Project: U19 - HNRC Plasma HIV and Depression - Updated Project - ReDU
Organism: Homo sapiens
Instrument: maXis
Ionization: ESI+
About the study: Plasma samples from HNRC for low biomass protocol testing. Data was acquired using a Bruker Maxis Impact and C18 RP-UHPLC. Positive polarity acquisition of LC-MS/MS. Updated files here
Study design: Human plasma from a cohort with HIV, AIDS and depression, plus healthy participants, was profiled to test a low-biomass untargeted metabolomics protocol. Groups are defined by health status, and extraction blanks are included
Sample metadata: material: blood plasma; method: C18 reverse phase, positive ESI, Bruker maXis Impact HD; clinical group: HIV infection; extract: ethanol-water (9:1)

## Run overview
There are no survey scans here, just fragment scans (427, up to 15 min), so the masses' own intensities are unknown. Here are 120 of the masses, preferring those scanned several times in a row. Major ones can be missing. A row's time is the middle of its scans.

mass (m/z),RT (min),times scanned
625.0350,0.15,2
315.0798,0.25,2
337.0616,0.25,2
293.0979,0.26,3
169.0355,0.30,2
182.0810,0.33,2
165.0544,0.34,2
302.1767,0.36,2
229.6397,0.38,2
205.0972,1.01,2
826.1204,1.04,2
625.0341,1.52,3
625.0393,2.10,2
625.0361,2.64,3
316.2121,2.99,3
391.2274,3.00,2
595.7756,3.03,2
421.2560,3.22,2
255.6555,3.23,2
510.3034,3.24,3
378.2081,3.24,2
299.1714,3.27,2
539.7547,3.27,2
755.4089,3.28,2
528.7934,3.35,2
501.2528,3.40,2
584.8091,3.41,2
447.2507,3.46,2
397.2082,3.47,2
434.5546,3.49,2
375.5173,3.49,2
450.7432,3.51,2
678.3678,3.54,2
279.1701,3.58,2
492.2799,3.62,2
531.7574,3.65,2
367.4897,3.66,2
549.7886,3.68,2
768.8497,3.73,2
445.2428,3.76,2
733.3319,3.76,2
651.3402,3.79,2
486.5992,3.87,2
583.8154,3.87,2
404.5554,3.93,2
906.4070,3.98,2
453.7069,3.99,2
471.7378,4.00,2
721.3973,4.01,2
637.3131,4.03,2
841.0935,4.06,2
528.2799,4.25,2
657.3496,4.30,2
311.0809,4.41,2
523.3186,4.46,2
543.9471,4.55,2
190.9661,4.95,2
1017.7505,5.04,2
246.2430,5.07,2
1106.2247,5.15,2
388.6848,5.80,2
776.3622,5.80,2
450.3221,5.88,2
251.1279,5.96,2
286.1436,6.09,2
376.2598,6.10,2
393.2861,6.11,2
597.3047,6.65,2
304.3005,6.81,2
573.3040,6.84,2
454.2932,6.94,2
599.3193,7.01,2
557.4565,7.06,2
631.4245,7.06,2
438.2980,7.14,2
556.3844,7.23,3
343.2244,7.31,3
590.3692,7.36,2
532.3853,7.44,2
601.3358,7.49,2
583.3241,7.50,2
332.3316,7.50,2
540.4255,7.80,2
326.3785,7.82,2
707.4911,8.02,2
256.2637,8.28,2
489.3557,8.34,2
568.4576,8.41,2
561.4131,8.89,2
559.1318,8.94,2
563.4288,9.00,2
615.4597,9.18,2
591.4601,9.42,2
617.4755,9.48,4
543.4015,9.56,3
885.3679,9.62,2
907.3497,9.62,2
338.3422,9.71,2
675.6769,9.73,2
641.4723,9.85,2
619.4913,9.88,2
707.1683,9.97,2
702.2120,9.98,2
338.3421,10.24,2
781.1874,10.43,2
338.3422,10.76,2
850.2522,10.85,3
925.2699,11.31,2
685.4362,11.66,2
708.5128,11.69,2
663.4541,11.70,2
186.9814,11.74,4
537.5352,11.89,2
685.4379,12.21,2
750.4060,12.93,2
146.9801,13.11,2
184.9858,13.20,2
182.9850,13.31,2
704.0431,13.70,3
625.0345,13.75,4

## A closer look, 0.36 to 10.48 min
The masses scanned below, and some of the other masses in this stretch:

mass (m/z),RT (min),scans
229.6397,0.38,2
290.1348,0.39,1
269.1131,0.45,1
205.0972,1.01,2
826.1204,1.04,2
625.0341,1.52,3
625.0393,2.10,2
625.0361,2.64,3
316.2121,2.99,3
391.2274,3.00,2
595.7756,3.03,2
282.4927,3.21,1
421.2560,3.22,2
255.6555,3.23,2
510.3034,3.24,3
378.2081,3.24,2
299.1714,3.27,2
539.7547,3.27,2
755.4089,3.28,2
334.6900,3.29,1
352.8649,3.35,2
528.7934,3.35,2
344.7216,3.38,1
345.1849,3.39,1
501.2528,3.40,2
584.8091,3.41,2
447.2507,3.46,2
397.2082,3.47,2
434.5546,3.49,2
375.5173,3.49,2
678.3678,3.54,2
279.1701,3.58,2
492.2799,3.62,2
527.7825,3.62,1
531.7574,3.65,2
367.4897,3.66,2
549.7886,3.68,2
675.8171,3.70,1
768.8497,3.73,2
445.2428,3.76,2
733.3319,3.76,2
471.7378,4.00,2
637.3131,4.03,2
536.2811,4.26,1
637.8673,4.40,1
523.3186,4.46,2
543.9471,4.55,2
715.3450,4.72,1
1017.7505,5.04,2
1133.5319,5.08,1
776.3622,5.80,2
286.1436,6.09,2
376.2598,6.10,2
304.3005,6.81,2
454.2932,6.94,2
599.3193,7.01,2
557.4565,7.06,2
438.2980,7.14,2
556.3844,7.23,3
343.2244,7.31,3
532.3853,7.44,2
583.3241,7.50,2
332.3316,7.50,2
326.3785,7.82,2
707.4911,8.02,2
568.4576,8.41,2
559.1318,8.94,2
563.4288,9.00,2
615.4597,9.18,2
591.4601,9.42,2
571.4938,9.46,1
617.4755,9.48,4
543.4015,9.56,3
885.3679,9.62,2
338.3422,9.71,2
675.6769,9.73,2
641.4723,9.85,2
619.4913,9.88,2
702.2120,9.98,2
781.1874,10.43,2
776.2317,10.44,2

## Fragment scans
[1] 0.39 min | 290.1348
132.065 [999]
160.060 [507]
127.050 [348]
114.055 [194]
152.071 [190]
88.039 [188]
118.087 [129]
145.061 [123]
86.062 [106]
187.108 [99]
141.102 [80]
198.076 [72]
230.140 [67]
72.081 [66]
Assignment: Tentative composition C11H20N3O6+.
Peak formulas, by exact mass:
- 72.081: C4H10N+
- 88.039: C3H6NO2+
- 114.055: C5H8NO2+
- 118.087: C5H12NO2+
- 127.050: C5H7N2O2+
- 132.065: C5H10NO3+
- 141.102: C7H13N2O+
- 145.061: C5H9N2O3+
- 152.071: C8H10NO2+
- 160.060: C6H10NO4+
- 187.108: C8H15N2O3+
- 198.076: C9H12NO4+ (loss of C2H8N2O2)

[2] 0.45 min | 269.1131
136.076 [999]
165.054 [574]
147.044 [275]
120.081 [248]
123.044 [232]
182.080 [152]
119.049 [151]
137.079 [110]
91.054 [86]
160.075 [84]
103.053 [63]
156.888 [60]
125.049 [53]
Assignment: [M+H]+ of C12H16N2O5; a weak lead is Ser-Tyr, NC(CO)C(=O)NC(Cc1ccc(O)cc1)C(=O)O or something close to it. Class: Carboxylic acids and derivatives.
Peak formulas, by exact mass:
- 91.054: C7H7+
- 103.053: C8H7+
- 119.049: C8H7O+
- 120.081: C8H10N+
- 123.044: C7H7O2+
- 136.076: C8H10NO+
- 147.044: C9H7O2+
- 165.054: C9H9O3+

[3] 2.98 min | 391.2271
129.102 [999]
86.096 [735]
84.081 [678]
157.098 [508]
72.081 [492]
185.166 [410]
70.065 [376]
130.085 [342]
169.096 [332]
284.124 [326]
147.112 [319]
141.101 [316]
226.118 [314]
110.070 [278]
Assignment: Fragments with one fitting formula: 86.096 C5H12N+, 84.081 C5H10N+, 72.081 C4H10N+, 70.065 C4H8N+. Formula: undetermined. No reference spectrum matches.

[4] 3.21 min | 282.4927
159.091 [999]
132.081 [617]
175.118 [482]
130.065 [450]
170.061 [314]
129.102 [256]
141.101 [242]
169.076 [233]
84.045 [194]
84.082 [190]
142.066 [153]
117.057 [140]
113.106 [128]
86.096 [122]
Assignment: Formula: undetermined. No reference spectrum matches.

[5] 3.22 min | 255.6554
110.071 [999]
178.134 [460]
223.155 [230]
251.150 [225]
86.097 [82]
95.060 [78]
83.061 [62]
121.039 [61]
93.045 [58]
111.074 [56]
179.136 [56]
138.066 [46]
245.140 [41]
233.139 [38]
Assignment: Formula: undetermined. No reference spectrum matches.

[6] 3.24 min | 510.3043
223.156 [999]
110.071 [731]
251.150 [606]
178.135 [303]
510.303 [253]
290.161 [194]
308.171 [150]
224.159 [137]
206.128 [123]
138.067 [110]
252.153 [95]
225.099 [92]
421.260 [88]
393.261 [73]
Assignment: [M+H]+ of C23H39N7O6; a weak lead is CC(C)CC(NC(=O)CNC(=O)C(CC(C)C)NC(=O)C(N)Cc1cnc[nH]1)C(=O)NC(C)C(=O)O or something close to it. Class: Polypeptides.
Possible structures for C23H39N7O6 [M+H]+ (probability):
- 0.32 CC(C)CC(NC(=O)CNC(=O)C(CC(C)C)NC(=O)C(N)Cc1cnc[nH]1)C(=O)NC(C)C(=O)O
- 0.03 CCC(C)C(NC(=O)C(N)Cc1cnc[nH]1)C(=O)NCC(=O)NC(CC(C)C)C(=O)NC(C)C(=O)O (in silico)
- 0.65 something else
Peak formulas, by exact mass:
- 110.071: C5H8N3+
- 138.067: C6H8N3O+
- 178.135: C10H16N3+
- 206.128: C11H16N3O+
- 223.156: C11H19N4O+
- 225.099: C9H13N4O3+
- 251.150: C12H19N4O2+
- 290.161: C14H20N5O2+
- 308.171: C14H22N5O3+
- 393.261: C19H33N6O3+
- 510.303: precursor

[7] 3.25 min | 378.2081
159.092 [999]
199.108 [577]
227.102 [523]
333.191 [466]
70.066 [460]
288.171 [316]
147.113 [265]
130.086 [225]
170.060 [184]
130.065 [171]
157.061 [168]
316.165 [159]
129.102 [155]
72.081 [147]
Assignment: Fragments with one fitting formula: 159.092 C10H11N2+, 157.061 C6H9N2O3+, 147.113 C6H15N2O2+, 130.086 C6H12NO2+, 130.065 C9H8N+, 70.066 C4H8N+. Formula: undetermined. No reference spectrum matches.

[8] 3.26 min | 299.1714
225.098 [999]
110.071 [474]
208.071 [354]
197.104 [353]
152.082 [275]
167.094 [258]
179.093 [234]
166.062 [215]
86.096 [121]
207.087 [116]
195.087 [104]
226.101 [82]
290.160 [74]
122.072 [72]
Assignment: Tentative composition C13H23N4O4+.
Peak formulas, by exact mass:
- 86.096: C5H12N+
- 110.071: C5H8N3+
- 122.072: C6H8N3+
- 152.082: C7H10N3O+
- 166.062: C7H8N3O2+
- 167.094: C9H13NO2+•
- 179.093: C8H11N4O+
- 195.087: C8H11N4O2+
- 197.104: C8H13N4O2+
- 225.098: C9H13N4O3+ (loss of C4H10O)

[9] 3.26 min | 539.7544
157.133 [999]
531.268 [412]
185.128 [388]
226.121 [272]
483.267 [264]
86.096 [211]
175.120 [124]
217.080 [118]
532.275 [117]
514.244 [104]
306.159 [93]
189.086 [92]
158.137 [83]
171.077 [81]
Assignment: Fragments with one fitting formula: 171.077 C7H11N2O3+, 157.133 C8H17N2O+, 86.096 C5H12N+. Formula: undetermined. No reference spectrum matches.

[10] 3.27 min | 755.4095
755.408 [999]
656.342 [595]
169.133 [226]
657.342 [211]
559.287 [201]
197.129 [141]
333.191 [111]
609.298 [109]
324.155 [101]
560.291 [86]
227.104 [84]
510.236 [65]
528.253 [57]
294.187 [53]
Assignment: C37H55N8O9+; most likely C37H54N8O9 as [M+H]+. No structure assigned.
Peak formulas, by exact mass:
- 169.133: C9H17N2O+
- 197.129: C10H17N2O2+
- 227.104: C11H11N6+
- 324.155: C15H22N3O5+
- 333.191: C16H29O7+
- 559.287: C27H39N6O7+
- 609.298: C26H41N8O9+
- 755.408: precursor

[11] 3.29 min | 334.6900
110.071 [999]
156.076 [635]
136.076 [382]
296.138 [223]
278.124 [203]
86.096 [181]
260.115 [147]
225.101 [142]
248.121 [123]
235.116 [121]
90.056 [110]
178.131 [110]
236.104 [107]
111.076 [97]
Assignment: Fragments with one fitting formula: 110.071 C5H8N3+, 86.096 C5H12N+. Formula: undetermined. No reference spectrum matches.

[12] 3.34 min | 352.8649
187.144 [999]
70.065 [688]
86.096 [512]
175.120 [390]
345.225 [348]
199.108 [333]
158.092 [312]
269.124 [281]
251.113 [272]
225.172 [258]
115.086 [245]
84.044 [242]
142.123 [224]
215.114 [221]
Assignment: Fragments with one fitting formula: 142.123 C8H16NO+, 115.086 C5H11N2O+, 86.096 C5H12N+, 84.044 C4H6NO+, 70.065 C4H8N+. Formula: undetermined. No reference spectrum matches.

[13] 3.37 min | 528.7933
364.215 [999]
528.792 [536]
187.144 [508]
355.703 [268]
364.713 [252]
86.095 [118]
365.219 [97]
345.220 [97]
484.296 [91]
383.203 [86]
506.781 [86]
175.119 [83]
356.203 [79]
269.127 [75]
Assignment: Formula: undetermined. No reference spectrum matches.

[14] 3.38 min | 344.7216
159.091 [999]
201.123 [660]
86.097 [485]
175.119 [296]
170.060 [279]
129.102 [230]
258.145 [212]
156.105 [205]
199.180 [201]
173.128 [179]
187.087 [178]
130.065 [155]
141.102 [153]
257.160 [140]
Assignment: Fragments with one fitting formula: 141.102 C7H13N2O+, 130.065 C9H8N+, 129.102 C6H13N2O+, 86.097 C5H12N+. Formula: undetermined. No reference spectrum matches.

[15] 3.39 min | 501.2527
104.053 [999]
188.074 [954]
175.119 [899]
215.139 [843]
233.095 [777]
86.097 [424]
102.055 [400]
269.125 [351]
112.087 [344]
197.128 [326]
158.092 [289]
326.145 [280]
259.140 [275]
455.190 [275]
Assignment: Fragments with one fitting formula: 158.092 C6H12N3O2+, 112.087 C5H10N3+, 102.055 C4H8NO2+, 86.097 C5H12N+. Ranked ion formulas (unconfirmed): C26H37N4O4S+ 0.18. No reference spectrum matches.

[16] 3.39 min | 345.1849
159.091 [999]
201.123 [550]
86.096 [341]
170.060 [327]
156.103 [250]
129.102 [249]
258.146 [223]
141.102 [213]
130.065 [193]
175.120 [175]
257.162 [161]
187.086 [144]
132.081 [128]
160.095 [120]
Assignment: Fragments with one fitting formula: 159.091 C10H11N2+, 141.102 C7H13N2O+, 132.081 C9H10N+, 130.065 C9H8N+, 129.102 C6H13N2O+, 86.096 C5H12N+. Formula: undetermined. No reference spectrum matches.

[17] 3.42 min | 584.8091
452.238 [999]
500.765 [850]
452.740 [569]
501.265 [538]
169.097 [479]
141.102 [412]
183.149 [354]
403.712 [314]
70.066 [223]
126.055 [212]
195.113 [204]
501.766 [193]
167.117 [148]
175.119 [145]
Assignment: Fragments with one fitting formula: 169.097 C8H13N2O2+, 141.102 C7H13N2O+, 126.055 C6H8NO2+. Formula: undetermined. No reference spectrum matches.

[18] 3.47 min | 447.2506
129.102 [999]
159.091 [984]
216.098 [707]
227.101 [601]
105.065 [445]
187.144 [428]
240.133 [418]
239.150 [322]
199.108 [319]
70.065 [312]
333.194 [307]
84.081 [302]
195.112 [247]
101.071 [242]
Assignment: Fragments with one fitting formula: 159.091 C10H11N2+, 105.065 C3H9N2O2+, 101.071 C4H9N2O+, 84.081 C5H10N+, 70.065 C4H8N+. Formula: undetermined. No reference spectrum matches.

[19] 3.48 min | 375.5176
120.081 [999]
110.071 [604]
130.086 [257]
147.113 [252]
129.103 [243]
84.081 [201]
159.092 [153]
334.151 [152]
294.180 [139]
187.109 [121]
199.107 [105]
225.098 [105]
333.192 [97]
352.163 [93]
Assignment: Fragments with one fitting formula: 159.092 C10H11N2+, 147.113 C6H15N2O2+, 130.086 C6H12NO2+, 120.081 C8H10N+, 110.071 C5H8N3+, 84.081 C5H10N+. Formula: undetermined. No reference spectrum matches.

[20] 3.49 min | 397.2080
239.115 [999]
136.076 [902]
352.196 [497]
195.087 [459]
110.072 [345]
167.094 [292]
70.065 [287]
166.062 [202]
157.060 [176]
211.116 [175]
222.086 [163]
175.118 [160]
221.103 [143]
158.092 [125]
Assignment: Tentative composition C18H29N4O6+. The call may need more than this one scan.
Possible structures for C18H28N4O6 [M+H]+ (probability):
- 0.07 CCC(C)C(NC(=O)C1CCCN1C(=O)CNC(=O)C1CCC(=O)N1)C(=O)O (in silico)
- 0.03 CC(C)CC(NC(=O)C1CCCN1C(=O)CNC(=O)C1CCC(=O)N1)C(=O)O (in silico)
- 0.90 something else
Peak formulas, by exact mass:
- 70.065: C4H8N+
- 110.072: C5H8N3+
- 136.076: C8H10NO+
- 157.060: C6H9N2O3+
- 158.092: C6H12N3O2+
- 166.062: C7H8N3O2+
- 167.094: C9H13NO2+•
- 175.118: C6H15N4O2+
- 221.103: C10H13N4O2+
- 239.115: C12H17NO4+•

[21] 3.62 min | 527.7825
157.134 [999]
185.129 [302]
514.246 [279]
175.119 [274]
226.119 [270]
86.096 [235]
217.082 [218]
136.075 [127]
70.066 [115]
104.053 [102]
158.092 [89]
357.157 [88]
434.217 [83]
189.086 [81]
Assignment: Fragments with one fitting formula: 158.092 C6H12N3O2+, 157.134 C8H17N2O+, 136.075 C8H10NO+, 86.096 C5H12N+. Formula: undetermined. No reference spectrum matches.

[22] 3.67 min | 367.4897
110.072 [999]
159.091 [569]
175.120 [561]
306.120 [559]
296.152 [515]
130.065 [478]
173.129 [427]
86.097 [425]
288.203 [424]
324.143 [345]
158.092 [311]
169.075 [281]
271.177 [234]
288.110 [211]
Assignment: Fragments with one fitting formula: 159.091 C10H11N2+, 158.092 C6H12N3O2+, 130.065 C9H8N+, 110.072 C5H8N3+, 86.097 C5H12N+. Formula: undetermined. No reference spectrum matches.

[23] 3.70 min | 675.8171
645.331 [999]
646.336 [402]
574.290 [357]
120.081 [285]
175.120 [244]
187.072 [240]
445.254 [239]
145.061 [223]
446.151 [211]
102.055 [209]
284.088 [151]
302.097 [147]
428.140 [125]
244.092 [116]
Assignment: Fragments with one fitting formula: 145.061 C5H9N2O3+, 120.081 C8H10N+, 102.055 C4H8NO2+. Formula: undetermined. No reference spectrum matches.

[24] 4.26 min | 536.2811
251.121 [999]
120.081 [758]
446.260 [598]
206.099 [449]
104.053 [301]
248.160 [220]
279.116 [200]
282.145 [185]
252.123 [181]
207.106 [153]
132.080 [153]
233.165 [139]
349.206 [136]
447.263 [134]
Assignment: Fragments with one fitting formula: 120.081 C8H10N+. Formula: undetermined. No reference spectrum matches.

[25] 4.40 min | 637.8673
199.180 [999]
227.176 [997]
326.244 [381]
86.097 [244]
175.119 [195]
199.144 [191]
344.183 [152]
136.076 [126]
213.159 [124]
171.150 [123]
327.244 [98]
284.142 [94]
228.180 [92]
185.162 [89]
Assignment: Fragments with one fitting formula: 171.150 C9H19N2O+, 136.076 C8H10NO+, 86.097 C5H12N+. Formula: undetermined. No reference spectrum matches.

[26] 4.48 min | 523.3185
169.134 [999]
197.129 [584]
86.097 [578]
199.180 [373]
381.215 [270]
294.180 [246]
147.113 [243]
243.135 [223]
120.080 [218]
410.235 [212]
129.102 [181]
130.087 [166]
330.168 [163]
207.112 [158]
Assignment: Fragments with one fitting formula: 169.134 C9H17N2O+, 147.113 C6H15N2O2+, 130.087 C6H12NO2+, 86.097 C5H12N+. Formula: undetermined. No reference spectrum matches.

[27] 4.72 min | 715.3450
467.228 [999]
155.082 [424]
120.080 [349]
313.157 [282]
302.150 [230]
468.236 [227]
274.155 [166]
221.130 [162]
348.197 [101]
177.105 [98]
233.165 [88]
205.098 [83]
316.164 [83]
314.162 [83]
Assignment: C38H47N6O8+; most likely C38H46N6O8 as [M+H]+. No structure assigned.
Peak formulas, by exact mass:
- 120.080: C8H10N+
- 155.082: C7H11N2O2+
- 233.165: C14H21N2O+
- 274.155: C15H20N3O2+
- 302.150: C16H20N3O3+
- 313.157: C21H19N3+•
- 348.197: C23H26NO2+
- 467.228: C25H31N4O5+

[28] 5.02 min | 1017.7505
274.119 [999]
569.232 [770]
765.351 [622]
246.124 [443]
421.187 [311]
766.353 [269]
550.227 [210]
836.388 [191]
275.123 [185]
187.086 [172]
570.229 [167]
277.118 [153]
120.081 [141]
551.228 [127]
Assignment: Fragments with one fitting formula: 120.081 C8H10N+. Formula: undetermined. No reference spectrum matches.

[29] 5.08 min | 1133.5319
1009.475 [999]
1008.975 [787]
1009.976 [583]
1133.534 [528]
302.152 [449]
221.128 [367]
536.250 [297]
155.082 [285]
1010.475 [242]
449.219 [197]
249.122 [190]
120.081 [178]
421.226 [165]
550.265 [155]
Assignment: Fragments with one fitting formula: 155.082 C7H11N2O2+, 120.081 C8H10N+. Formula: undetermined. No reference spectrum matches.

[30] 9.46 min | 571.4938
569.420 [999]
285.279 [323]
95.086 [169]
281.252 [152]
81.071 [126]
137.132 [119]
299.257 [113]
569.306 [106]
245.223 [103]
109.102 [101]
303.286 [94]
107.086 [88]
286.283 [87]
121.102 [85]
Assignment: Fragments with one fitting formula: 107.086 C8H11+. Formula: undetermined. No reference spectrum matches.

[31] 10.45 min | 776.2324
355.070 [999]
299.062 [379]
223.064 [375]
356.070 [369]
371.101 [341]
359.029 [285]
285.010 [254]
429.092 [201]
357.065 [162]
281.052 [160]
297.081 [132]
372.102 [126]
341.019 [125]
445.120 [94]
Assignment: Formula: undetermined. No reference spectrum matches.

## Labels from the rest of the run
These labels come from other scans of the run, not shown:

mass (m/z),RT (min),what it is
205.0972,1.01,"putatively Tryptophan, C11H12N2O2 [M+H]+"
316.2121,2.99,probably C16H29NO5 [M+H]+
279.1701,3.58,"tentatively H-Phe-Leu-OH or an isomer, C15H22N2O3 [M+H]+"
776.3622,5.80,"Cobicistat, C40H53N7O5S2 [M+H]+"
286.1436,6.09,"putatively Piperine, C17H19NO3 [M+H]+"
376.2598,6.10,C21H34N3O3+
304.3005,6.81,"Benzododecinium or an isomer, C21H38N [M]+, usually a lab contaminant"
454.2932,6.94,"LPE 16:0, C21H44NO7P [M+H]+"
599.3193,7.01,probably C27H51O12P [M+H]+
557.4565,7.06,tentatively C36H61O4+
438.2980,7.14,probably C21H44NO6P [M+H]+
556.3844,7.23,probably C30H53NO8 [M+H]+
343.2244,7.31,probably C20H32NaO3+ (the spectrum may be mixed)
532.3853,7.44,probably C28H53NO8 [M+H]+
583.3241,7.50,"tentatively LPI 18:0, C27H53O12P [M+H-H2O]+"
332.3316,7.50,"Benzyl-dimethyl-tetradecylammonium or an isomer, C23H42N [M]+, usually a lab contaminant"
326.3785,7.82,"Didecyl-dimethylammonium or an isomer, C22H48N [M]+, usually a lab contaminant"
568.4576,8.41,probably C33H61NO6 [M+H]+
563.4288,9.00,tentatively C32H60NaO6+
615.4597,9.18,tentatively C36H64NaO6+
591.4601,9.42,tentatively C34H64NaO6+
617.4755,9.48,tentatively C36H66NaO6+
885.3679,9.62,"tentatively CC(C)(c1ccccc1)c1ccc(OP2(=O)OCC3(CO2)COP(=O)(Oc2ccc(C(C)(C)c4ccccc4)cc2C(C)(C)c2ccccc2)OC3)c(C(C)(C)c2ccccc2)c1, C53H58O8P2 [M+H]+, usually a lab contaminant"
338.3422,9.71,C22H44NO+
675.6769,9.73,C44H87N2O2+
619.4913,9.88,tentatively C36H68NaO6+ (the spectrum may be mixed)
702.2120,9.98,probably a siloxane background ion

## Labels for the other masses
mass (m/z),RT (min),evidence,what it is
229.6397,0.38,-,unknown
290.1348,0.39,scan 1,tentatively C11H20N3O6+
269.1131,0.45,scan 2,"tentatively Ser-Tyr or an isomer, C12H16N2O5 [M+H]+"
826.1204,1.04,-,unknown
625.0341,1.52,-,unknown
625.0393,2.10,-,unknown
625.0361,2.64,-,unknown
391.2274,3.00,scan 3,unknown
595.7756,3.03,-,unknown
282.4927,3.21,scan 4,unknown
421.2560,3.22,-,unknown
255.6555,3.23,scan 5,unknown
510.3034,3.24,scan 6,"tentatively CC(C)CC(NC(=O)CNC(=O)C(CC(C)C)NC(=O)C(N)Cc1cnc[nH]1)C(=O)NC(C)C(=O)O or an isomer, C23H39N7O6 [M+H]+"
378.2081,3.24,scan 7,unknown
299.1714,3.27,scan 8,tentatively C13H23N4O4+
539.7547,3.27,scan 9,unknown
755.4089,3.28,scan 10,probably C37H54N8O9 [M+H]+
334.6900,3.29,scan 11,unknown
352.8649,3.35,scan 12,unknown
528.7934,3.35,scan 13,unknown
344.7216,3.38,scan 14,unknown
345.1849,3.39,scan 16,unknown
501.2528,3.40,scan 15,unknown
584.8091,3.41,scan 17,unknown
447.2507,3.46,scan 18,unknown
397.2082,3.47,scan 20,tentatively C18H29N4O6+
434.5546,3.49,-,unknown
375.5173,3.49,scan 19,unknown
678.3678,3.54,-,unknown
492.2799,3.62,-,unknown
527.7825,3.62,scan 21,unknown
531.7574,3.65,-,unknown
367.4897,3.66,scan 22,unknown
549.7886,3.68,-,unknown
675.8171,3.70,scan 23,unknown
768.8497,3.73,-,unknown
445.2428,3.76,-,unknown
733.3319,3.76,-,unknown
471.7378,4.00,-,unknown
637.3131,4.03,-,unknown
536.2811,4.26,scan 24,unknown
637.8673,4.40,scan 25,unknown
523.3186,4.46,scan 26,unknown
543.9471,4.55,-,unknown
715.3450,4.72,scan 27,probably C38H46N6O8 [M+H]+
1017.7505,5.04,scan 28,unknown
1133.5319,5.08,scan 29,unknown
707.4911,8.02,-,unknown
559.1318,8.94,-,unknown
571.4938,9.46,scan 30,unknown
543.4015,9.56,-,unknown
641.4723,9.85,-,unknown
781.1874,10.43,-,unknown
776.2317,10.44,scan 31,unknown